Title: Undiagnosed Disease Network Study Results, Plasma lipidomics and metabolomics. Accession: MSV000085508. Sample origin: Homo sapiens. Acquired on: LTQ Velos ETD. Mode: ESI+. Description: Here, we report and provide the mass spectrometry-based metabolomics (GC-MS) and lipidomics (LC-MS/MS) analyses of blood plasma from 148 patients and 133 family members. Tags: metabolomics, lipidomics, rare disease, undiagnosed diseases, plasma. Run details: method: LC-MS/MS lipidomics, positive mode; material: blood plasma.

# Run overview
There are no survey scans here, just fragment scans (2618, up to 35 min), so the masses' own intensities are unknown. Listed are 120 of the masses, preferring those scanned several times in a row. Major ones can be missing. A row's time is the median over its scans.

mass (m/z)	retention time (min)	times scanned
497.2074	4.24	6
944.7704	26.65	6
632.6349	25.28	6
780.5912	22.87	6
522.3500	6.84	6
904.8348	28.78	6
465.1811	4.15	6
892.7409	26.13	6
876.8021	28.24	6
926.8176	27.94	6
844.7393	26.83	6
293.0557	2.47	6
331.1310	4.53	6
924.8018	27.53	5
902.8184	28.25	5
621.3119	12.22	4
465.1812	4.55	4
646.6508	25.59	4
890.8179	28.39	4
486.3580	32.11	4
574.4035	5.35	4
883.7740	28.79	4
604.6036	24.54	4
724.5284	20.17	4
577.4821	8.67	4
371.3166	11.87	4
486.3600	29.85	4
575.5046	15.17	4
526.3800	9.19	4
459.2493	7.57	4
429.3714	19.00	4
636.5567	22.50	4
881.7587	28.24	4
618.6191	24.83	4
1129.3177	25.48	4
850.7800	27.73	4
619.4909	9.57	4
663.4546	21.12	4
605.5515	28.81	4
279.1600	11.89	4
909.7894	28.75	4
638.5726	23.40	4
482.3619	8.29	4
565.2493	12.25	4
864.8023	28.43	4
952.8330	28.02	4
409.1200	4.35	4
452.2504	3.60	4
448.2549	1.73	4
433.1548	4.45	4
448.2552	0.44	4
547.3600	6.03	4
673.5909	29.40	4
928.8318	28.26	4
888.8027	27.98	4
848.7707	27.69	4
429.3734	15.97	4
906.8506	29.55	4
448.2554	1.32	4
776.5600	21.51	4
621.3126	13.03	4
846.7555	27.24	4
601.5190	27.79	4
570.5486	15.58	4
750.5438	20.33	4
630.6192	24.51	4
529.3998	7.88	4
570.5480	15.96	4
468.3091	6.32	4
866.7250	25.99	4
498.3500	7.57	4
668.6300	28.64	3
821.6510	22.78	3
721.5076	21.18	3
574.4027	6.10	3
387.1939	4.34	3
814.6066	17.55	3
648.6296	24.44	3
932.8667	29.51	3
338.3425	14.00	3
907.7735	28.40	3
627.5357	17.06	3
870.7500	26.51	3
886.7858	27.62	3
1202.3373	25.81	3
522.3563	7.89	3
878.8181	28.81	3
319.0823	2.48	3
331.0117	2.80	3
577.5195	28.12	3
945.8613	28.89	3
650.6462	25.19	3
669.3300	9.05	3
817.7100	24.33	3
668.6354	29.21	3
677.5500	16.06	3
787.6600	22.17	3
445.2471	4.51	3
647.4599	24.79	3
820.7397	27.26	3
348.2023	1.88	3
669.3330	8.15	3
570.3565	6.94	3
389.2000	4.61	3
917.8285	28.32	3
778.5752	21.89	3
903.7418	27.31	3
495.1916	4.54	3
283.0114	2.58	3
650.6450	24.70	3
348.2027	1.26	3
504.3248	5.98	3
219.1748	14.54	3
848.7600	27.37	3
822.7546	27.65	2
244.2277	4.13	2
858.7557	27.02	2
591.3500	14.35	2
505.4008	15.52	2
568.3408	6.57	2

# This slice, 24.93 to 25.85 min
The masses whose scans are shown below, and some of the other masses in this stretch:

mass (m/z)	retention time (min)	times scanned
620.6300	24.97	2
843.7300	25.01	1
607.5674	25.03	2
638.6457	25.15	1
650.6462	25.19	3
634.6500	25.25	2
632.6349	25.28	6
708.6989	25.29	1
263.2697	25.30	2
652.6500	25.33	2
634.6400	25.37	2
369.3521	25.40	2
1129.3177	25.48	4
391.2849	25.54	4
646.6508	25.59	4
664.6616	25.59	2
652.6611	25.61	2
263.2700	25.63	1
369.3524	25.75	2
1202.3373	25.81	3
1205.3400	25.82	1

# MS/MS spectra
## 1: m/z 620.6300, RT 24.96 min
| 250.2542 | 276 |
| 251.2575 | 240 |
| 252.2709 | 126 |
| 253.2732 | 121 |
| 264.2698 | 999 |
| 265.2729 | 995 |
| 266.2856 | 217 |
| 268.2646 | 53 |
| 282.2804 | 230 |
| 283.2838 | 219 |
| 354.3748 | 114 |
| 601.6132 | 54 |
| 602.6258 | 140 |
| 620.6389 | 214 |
Likely inorganic or metal-containing ion. This scan alone may not settle the call. (p = 0.78)

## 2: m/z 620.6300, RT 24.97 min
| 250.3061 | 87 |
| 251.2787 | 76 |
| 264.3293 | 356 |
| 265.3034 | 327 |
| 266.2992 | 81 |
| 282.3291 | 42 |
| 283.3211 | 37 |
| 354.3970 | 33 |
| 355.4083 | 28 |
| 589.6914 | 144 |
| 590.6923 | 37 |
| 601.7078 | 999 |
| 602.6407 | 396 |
Likely inorganic or metal-containing ion. This scan alone may not settle the call. (p = 0.78)

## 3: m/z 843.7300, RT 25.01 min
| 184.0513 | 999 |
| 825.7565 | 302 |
Best ion formula, uncertain: C49H100N2O6P+. This scan alone may not settle the call.

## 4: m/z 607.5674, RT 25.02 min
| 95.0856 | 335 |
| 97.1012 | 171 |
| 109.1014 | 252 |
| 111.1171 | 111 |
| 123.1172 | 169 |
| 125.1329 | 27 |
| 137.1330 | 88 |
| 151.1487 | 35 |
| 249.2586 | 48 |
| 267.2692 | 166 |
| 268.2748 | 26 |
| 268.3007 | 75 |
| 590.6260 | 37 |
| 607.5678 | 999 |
Ion formula C39H75O4+; adduct and structure open. (p = 1.00). Class: Glycerolipids.
Annotated peaks:
  95.0856 C7H11+
  97.1012 C7H13+
  109.1014 C8H13+
  111.1171 C8H15+
  123.1172 C9H15+
  125.1329 C9H17+
  137.1330 C10H17+
  151.1487 C11H19+
  249.2586 C18H33+
  267.2692 C18H35O+
  607.5678 C39H75O4+ (precursor)

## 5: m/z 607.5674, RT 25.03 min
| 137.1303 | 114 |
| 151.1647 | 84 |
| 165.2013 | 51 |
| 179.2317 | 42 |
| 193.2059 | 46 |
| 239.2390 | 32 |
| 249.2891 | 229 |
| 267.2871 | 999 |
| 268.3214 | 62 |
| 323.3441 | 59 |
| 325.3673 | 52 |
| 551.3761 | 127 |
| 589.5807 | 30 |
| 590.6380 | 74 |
Best ion formula, uncertain: C39H75O4+. This scan alone may not settle the call.

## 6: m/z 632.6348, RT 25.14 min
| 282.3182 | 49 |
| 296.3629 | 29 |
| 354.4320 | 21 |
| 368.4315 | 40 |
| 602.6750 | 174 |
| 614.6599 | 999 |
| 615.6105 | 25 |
Likely inorganic or metal-containing ion. (p = 0.80)

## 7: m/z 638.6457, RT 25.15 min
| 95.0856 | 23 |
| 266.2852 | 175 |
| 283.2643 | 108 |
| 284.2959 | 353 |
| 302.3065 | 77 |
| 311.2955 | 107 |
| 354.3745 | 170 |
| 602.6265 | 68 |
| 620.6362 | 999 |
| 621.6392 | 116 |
Probably Cer 41:0;O2, C41H83NO3, as [M+H]+. (p = 0.81).
Annotated peaks:
  266.2852 C18H36N+
  283.2643 C18H35O2+
  284.2959 C18H38NO+
  302.3065 C18H40NO2+
  311.2955 C20H39O2+
  354.3745 C23H48NO+
  602.6265 C41H80NO+
  620.6362 C41H82NO2+

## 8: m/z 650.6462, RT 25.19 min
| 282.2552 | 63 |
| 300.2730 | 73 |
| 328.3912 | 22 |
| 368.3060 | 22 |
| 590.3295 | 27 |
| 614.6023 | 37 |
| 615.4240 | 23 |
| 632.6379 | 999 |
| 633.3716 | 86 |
Likely formula C42H83NO3 ([M+H]+, ion C42H84NO3+). (p = 0.79). Class: Sphingolipids. This scan alone may not settle the call.
Annotated peaks:
  632.6379 C42H82NO2+

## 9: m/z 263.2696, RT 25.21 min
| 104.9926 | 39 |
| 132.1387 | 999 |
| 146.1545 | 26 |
Best ion formula, uncertain: C14H35N2O2+. (p = 0.74).
Annotated peaks:
  132.1387 C7H18NO+

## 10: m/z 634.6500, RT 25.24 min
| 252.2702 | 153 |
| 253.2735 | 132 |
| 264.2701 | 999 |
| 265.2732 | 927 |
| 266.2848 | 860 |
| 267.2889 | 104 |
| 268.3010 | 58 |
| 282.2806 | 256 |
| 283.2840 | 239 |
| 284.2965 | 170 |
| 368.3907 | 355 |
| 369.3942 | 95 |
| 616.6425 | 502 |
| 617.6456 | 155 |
Ion formula C42H84NO2+; adduct and structure open. This scan alone may not settle the call. (p = 0.93).
Annotated peaks:
  252.2702 C17H34N+
  264.2701 C18H34N+
  266.2848 C18H36N+
  268.3010 C18H38N+
  282.2806 C18H36NO+
  284.2965 C18H38NO+
  368.3907 C24H50NO+
  616.6425 C42H82NO+
Chance of each structure for C42H83NO2 [M+H]+:
  N-[(E,2S,3R)-3-hydroxyoctadec-4-en-2-yl]tetracosanamide, CCCCCCCCCCCCCC=CC(O)C(C)NC(=O)CCCCCCCCCCCCCCCCCCCCCCC (29%)
  something else (71%)

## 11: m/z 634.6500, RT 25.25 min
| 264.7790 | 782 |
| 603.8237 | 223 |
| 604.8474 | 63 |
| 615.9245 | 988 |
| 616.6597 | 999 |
Best ion formula, uncertain: C42H84NO2+. Some main peaks are unassigned, so the spectrum may be mixed.

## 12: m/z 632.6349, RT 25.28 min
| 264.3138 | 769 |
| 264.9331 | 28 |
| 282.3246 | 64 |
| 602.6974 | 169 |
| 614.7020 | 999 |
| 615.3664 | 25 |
Likely inorganic or metal-containing ion. (p = 0.80)

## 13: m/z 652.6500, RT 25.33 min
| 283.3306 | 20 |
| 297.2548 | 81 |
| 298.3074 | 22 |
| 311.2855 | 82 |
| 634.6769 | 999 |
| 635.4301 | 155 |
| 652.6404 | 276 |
Likely inorganic or metal-containing ion. This scan alone may not settle the call. (p = 0.77)

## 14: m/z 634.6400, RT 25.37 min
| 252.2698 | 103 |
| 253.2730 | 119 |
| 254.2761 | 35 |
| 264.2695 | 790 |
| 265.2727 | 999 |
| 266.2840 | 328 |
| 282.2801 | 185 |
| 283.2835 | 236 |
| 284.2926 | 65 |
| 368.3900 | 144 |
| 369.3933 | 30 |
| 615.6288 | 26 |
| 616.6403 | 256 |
Best ion formula, uncertain: C42H82NO2+. The selected precursor is its M+2 isotope peak.

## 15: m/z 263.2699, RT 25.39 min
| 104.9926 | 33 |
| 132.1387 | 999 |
Best ion formula, uncertain: C14H35N2O2+. (p = 0.74).
Annotated peaks:
  132.1387 C7H18NO+

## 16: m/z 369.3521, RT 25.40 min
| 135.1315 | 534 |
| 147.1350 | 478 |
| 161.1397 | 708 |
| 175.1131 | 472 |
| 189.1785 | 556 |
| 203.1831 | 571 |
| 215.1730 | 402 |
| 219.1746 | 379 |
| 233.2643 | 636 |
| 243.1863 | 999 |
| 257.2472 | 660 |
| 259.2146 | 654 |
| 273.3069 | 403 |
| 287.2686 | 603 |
Ion formula C27H45+; adduct and structure open. This scan alone may not settle the call.

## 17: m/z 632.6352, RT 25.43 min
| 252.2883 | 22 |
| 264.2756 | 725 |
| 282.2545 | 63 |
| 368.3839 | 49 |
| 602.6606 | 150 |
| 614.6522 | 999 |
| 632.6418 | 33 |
Best ion formula, uncertain: C42H82NO2+. This scan alone may not settle the call. Some main peaks are unassigned, so the spectrum may be mixed.

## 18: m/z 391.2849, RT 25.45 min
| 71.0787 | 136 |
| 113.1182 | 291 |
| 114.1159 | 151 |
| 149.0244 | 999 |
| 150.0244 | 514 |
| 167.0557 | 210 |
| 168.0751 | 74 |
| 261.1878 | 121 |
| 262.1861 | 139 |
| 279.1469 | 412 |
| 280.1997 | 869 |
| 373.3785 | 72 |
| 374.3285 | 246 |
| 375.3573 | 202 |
Best ion formula, uncertain: C24H39O4+. Some main peaks are unassigned, so the spectrum may be mixed.

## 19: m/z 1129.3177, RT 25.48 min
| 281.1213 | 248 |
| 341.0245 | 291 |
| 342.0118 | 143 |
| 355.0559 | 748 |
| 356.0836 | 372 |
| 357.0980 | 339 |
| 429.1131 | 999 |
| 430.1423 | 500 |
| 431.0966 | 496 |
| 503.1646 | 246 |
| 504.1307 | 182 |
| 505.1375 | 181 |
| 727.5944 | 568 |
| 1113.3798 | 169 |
Likely siloxane background ion. This scan alone may not settle the call. (p = 0.93)

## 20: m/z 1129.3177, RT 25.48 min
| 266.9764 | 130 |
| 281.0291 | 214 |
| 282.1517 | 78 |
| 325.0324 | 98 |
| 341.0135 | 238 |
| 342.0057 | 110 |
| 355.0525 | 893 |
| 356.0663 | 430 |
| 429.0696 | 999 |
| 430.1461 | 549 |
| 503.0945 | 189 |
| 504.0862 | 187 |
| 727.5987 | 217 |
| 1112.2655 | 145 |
Likely siloxane background ion. This scan alone may not settle the call. (p = 0.93)

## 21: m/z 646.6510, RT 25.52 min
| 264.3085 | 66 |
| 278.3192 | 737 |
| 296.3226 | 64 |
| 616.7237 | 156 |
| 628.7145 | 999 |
Likely inorganic or metal-containing ion. (p = 0.80)

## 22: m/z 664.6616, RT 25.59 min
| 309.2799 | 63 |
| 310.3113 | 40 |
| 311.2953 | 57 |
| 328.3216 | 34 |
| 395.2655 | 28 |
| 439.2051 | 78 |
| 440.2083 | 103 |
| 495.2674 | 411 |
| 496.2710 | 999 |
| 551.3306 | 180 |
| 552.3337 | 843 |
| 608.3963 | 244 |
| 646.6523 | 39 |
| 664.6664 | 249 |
Best ion formula, uncertain: C43H86NO3+. Some main peaks are unassigned, so the spectrum may be mixed.

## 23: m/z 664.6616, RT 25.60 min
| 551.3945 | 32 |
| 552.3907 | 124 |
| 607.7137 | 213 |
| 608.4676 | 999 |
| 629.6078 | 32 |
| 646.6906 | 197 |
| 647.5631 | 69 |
Best ion formula, uncertain: C43H86NO3+. This scan alone may not settle the call. Some main peaks are unassigned, so the spectrum may be mixed.

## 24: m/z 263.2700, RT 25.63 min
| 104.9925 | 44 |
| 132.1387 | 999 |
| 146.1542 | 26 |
Best ion formula, uncertain: C14H35N2O2+. (p = 0.74).
Annotated peaks:
  132.1387 C7H18NO+

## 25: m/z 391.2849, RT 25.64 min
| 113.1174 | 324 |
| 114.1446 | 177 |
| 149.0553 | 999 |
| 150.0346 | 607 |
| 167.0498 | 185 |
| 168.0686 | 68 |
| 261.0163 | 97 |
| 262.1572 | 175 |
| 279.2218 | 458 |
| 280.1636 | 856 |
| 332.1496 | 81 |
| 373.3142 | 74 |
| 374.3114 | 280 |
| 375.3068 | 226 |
Best ion formula, uncertain: C24H39O4+. Some main peaks are unassigned, so the spectrum may be mixed.

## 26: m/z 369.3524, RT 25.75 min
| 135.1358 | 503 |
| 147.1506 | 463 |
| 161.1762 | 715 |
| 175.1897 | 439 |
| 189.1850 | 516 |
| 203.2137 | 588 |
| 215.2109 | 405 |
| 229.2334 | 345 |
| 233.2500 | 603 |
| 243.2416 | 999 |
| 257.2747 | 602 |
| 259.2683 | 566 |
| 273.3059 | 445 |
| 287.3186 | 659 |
Ion formula C27H45+; adduct and structure open. This scan alone may not settle the call. Some main peaks are unassigned, so the spectrum may be mixed.

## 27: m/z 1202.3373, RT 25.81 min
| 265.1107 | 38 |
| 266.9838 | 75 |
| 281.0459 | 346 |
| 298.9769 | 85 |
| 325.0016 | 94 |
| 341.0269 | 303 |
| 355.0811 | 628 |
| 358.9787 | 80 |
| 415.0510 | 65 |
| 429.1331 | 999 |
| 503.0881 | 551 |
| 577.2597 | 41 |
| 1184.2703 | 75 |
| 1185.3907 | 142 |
Likely siloxane background ion. This scan alone may not settle the call. (p = 0.93)

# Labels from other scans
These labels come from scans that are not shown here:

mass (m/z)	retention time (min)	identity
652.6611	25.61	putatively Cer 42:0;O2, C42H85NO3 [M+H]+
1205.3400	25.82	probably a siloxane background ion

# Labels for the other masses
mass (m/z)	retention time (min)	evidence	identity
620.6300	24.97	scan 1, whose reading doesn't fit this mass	unknown
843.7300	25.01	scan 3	tentatively C49H100N2O6P+
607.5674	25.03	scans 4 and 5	C39H75O4+
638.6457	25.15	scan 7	likely Cer 41:0;O2, C41H83NO3 [M+H]+
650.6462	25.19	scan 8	probably C42H83NO3 [M+H]+
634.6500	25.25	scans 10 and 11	probably C42H84NO2+
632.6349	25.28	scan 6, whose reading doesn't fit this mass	unknown
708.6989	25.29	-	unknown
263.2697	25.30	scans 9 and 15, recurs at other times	tentatively C14H35N2O2+ (perhaps background, or a peak's tail)
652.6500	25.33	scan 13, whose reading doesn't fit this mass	unknown
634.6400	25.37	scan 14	perhaps an isotope peak of C42H82NO2+
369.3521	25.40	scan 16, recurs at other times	probably C27H45+ (perhaps background, or a peak's tail)
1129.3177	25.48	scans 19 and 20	probably a siloxane background ion
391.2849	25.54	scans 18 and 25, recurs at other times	tentatively C24H39O4+ (the spectrum may be mixed) (perhaps background, or a peak's tail)
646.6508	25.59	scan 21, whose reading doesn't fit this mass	unknown
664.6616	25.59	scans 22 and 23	tentatively C43H86NO3+ (the spectrum may be mixed)
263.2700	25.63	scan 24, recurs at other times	tentatively C14H35N2O2+ (perhaps background, or a peak's tail)
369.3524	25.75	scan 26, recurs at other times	probably C27H45+ (the spectrum may be mixed) (perhaps background, or a peak's tail)
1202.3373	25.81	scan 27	probably a siloxane background ion